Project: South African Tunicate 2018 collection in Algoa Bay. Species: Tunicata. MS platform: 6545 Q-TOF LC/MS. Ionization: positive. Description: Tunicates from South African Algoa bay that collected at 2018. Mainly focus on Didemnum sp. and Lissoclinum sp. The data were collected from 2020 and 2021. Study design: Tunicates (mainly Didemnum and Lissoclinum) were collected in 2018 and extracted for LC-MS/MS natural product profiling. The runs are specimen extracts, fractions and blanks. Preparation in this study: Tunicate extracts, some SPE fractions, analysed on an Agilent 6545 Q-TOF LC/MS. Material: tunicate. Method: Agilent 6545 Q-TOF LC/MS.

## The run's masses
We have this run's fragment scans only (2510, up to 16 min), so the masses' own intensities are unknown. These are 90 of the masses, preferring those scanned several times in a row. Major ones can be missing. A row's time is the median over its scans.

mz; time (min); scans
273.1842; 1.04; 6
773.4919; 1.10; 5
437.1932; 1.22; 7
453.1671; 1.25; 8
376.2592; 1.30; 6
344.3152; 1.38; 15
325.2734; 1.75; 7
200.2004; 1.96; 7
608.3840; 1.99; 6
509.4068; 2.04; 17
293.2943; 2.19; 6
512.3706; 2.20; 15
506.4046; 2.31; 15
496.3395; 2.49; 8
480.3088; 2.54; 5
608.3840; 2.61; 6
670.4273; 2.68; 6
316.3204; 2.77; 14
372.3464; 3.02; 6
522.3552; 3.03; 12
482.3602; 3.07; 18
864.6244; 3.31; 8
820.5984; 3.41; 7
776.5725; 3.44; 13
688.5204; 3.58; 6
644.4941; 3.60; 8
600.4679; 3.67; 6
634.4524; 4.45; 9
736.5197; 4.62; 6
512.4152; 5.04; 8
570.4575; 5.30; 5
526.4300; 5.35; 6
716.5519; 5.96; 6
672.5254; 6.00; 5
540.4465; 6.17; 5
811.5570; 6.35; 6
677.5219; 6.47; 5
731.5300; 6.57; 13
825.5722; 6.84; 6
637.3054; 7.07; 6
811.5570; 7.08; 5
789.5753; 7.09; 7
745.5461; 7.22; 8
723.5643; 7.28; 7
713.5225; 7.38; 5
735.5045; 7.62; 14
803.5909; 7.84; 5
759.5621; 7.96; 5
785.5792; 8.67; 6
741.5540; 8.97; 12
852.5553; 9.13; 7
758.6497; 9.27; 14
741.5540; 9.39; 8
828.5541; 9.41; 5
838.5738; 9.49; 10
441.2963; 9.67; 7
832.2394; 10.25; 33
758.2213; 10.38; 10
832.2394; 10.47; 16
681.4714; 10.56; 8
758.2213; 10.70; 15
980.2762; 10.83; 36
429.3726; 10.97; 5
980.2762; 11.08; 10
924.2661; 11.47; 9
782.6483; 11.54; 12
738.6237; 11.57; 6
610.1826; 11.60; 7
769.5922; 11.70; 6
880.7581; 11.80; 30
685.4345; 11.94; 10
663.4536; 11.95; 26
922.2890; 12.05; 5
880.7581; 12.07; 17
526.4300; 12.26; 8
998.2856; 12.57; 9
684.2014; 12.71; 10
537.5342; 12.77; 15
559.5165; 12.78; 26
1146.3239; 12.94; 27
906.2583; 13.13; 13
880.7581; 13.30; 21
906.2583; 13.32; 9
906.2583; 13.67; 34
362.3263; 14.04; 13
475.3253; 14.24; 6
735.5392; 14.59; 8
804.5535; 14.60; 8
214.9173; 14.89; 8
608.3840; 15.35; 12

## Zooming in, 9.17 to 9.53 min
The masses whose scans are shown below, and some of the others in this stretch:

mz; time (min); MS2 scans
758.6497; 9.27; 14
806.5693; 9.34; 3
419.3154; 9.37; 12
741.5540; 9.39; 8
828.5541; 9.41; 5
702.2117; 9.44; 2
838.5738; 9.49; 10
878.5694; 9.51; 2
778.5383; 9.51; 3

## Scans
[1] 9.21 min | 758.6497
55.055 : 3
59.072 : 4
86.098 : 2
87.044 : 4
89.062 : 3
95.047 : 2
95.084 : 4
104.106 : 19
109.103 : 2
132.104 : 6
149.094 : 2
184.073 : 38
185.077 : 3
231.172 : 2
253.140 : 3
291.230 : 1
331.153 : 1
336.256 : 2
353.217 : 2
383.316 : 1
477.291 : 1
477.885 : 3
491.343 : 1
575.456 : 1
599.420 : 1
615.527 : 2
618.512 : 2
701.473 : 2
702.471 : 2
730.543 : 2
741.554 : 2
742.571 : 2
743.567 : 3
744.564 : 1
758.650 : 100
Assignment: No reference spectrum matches. No confident formula. Low-mass fragments fit 104.106 C5H14NO+, 87.044 C4H7O2+, 55.055 C4H7+. Possible markers: 104.106 (choline).

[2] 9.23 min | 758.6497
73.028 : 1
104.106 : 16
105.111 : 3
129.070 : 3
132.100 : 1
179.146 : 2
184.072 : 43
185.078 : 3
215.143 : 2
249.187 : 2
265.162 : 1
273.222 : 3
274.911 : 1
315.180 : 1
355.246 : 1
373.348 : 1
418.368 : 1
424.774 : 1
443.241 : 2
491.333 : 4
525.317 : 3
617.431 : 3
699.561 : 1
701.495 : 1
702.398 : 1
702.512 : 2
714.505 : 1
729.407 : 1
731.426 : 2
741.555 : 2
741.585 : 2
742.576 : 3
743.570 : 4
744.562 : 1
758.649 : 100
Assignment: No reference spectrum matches. No confident formula. Low-mass fragments fit 129.070 C10H9+, 104.106 C5H14NO+. Possible markers: 104.106 (choline).

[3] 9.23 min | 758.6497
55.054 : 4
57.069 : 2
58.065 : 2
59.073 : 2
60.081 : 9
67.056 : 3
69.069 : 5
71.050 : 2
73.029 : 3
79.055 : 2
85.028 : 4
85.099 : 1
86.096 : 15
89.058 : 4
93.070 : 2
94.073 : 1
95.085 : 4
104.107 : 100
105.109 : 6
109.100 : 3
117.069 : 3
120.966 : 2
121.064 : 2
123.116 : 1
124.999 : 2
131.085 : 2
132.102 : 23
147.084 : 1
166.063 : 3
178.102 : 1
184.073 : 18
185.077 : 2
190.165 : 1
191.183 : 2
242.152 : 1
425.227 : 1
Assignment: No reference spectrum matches. Tentative formulas, best first: C44H88NO8+ 0.82. If right, neutral C44H87NO8, [M+H]+. Under C44H88NO8+: assigned product ions: 132.102 C6H14NO2+, 104.107 C5H14NO+, 95.085 C7H11+, 86.096 C5H12N+, 85.028 C4H5O2+, 69.069 C5H9+, 60.081 C3H10N+, 55.054 C4H7+.

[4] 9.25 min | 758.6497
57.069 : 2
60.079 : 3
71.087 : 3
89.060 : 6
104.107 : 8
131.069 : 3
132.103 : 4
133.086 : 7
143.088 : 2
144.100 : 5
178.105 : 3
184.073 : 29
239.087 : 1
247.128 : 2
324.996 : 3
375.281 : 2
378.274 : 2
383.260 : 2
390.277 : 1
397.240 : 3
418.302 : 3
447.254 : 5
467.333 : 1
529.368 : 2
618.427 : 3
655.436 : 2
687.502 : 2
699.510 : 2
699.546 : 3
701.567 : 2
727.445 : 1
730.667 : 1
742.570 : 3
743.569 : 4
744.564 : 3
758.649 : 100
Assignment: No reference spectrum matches. No confident formula. Low-mass fragments fit 132.103 C6H14NO2+, 104.107 C5H14NO+, 89.060 C4H9O2+. Possible markers: 104.107 (choline), 89.060 (polyethylene glycol unit).

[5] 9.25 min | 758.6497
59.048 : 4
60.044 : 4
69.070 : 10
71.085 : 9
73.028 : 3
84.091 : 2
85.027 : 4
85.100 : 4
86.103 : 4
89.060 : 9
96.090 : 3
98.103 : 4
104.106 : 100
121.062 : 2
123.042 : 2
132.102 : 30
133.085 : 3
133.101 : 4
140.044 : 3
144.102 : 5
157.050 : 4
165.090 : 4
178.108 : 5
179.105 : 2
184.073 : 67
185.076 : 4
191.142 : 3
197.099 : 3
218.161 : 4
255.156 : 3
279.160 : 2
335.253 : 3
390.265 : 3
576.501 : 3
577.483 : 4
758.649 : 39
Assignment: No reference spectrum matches. No confident formula. Low-mass fragments fit 104.106 C5H14NO+, 89.060 C4H9O2+, 71.085 C5H11+, 69.070 C5H9+. Possible markers: 104.106 (choline).

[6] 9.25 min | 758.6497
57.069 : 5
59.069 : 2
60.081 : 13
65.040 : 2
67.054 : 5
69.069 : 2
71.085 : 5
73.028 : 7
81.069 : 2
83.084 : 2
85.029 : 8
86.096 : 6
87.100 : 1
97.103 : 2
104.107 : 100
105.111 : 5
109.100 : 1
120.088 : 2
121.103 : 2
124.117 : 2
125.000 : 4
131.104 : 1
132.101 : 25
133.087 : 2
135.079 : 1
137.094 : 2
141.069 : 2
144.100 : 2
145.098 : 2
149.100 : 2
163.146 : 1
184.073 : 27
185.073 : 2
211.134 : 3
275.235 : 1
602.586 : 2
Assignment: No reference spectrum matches. Tentative formulas, best first: C44H88NO8+ 0.82. If right, neutral C44H87NO8, [M+H]+. Under C44H88NO8+: fragments: 132.101 C6H14NO2+, 104.107 C5H14NO+, 86.096 C5H12N+, 85.029 C4H5O2+, 73.028 C3H5O2+, 71.085 C5H11+, 67.054 C5H7+, 60.081 C3H10N+, 57.069 C4H9+.

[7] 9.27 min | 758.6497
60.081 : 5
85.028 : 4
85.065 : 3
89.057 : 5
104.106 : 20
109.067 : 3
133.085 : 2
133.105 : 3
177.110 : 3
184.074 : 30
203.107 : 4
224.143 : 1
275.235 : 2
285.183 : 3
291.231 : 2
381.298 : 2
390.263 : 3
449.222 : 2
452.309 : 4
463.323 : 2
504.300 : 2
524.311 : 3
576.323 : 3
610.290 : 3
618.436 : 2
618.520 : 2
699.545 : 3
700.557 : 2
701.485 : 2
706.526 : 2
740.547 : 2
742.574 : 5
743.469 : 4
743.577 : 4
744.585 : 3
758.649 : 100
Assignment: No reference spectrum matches. No confident formula. Low-mass fragments fit 104.106 C5H14NO+, 85.065 C5H9O+, 85.028 C4H5O2+, 60.081 C3H10N+. Possible markers: 104.106 (choline).

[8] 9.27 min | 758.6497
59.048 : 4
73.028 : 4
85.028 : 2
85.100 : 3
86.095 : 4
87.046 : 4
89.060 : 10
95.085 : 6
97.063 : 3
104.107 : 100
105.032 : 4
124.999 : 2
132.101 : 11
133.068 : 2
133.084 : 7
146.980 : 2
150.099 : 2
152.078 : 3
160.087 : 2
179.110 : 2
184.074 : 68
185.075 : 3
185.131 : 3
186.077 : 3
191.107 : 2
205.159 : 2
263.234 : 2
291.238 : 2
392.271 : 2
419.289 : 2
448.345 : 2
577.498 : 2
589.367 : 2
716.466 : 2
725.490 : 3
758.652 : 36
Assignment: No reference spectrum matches. No confident formula. Low-mass fragments fit 104.107 C5H14NO+, 89.060 C4H9O2+. Possible markers: 104.107 (choline).

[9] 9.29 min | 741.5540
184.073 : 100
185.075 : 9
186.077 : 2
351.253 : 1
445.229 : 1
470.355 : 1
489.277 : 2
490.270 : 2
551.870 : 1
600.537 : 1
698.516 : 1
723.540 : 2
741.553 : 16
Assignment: Tentatively the lipid SM 36:4;O3 (C41H77N2O7P, [M+H]+).

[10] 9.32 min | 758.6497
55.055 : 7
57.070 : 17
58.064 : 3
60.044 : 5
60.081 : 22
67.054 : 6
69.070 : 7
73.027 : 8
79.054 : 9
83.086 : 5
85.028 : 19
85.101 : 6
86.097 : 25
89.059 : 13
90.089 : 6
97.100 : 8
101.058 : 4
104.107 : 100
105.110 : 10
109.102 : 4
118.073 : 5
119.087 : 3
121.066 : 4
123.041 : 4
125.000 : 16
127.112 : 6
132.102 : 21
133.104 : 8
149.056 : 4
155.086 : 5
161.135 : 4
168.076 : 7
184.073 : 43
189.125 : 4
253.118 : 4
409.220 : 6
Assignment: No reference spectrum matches. No confident formula. Low-mass fragments fit 168.076 C7H10N3O2+, 127.112 C8H15O+, 104.107 C5H14NO+, 89.059 C4H9O2+, 86.097 C5H12N+, 85.101 C6H13+, 85.028 C4H5O2+, 79.054 C6H7+, 69.070 C5H9+, 67.054 C5H7+, 60.081 C3H10N+, 57.070 C4H9+, 55.055 C4H7+. Possible markers: 104.107 (choline), 85.028 (the acylcarnitine marker).

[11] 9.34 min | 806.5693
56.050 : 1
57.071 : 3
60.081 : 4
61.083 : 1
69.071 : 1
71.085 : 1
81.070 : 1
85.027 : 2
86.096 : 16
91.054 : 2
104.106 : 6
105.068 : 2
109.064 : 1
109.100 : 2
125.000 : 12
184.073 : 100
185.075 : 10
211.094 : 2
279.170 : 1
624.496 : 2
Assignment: Level 3: PC 38:6 | C46H80NO8P | [M+H]+.
Fragment ions:
- 60.081 C3H10N+
- 86.096 C5H12N+
- 125.000 C2H6O4P+

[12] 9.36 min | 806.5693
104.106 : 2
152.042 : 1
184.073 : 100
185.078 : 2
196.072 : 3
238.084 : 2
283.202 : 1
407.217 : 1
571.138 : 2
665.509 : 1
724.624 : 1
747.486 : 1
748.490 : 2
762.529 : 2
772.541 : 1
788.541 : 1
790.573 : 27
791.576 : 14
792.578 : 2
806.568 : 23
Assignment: Fragments are those of a phosphatidylcholine. Mass fits PC 38:6, C46H80NO8P, as [M+H]+.

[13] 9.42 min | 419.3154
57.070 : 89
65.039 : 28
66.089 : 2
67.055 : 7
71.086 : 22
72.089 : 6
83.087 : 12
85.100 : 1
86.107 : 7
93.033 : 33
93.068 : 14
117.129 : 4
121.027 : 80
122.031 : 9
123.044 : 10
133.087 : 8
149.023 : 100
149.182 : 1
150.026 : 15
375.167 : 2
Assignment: C26H42O4, seen as [M+H]+. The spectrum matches Diisononyl phthalate, CC(C)CCCCCCOC(=O)c1ccccc1C(=O)OCCCCCCC(C)C (MSI level 2). Stereochemistry is not determined. (Benzene and substituted derivatives).
Fragment ions:
- 57.070 C4H9+
- 65.039 C5H5+
- 71.086 C5H11+
- 93.033 C6H5O+
- 121.027 C7H5O2+
- 149.023 C8H5O3+

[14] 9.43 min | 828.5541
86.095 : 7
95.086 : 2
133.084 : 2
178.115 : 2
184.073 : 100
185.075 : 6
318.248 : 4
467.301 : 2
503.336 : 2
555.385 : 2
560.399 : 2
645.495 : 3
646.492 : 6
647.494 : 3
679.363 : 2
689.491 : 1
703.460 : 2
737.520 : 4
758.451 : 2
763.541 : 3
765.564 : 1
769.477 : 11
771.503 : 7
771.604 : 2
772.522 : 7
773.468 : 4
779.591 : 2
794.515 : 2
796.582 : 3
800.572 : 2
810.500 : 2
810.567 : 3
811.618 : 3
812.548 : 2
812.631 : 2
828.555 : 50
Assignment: Elutes with scan 11, and together they fit one molecule, C46H80NO8P, as [M+H]+ there and [M+Na]+ here. The ion is then C46H80NNaO8P+.
Fragment ions:
- 769.477 C43H71NaO8P+ (C3H9N lost)
- 772.522 C43H76NNaO7P+ (C3H4O lost)
- 828.555 C46H80NNaO8P+ (precursor)

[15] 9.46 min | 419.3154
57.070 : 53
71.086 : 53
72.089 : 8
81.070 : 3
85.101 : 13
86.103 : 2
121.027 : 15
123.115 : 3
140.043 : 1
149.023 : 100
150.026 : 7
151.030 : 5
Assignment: C26H42O4, seen as [M+H]+. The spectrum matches Diisononyl phthalate, CC(C)CCCCCCOC(=O)c1ccccc1C(=O)OCCCCCCC(C)C (MSI level 2). Regioisomers cannot be ruled out by MS2. Compound class: Benzenoids / Benzene and substituted derivatives.
Fragment ions:
- 57.070 C4H9+
- 71.086 C5H11+
- 85.101 C6H13+
- 149.023 C8H5O3+

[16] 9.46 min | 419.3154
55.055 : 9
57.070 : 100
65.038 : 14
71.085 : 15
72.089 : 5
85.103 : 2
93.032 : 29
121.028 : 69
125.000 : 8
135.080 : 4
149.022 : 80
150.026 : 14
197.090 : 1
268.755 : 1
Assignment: C26H42O4, seen as [M+H]+. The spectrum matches Diisononyl phthalate, CC(C)CCCCCCOC(=O)c1ccccc1C(=O)OCCCCCCC(C)C (MSI level 2). Isomers are not excluded. Belongs to Benzenoids > Benzene and substituted derivatives.
Fragment ions:
- 57.070 C4H9+
- 65.038 C5H5+
- 71.085 C5H11+
- 121.028 C7H5O2+

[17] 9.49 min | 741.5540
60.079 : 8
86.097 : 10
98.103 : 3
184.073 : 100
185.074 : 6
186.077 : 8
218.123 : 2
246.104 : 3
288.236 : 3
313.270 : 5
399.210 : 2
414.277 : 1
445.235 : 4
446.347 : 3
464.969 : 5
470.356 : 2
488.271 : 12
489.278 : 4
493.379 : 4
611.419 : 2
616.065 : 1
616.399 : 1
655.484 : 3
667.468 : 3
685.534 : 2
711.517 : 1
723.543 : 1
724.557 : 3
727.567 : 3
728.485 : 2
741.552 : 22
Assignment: Ion formula probably C39H79N2NaO7P+. This ion alone may not settle the call.
Fragment ions:
- 86.097 C5H12N+
- 741.552 C39H79N2NaO7P+ (precursor)

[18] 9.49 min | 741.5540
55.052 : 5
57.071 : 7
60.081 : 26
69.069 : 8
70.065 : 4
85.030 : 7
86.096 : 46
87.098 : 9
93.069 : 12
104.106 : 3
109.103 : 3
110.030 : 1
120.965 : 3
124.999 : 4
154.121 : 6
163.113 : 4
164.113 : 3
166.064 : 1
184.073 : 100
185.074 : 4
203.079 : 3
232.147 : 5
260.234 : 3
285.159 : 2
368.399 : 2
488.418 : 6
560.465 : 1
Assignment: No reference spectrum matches. No confident formula. Low-mass fragments fit 86.096 C5H12N+, 69.069 C5H9+, 60.081 C3H10N+, 57.071 C4H9+.

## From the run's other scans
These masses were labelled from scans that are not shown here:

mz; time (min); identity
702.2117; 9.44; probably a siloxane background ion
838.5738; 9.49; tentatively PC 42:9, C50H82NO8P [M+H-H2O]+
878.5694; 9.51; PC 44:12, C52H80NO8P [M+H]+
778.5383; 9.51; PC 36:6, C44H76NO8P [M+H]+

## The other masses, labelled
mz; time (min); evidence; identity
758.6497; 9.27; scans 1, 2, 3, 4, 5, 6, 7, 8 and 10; unknown
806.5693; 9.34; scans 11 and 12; PC 38:6, C46H80NO8P [M+H]+
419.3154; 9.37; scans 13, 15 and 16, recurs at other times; putatively Diisononyl phthalate or an isomer, C26H42O4 [M+H]+, usually a lab contaminant (perhaps background, or a peak's tail)
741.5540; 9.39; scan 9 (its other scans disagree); tentatively SM 36:4;O3, C41H77N2O7P [M+H]+
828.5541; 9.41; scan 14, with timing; probably [M+Na]+ of the molecule that gives 806.5693 (PC 38:6)

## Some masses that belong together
- At 9.34 min, 2 masses probably come from one molecule, PC 38:6 (C46H80NO8P): 806.5693 [M+H]+ and 828.5541 [M+Na]+.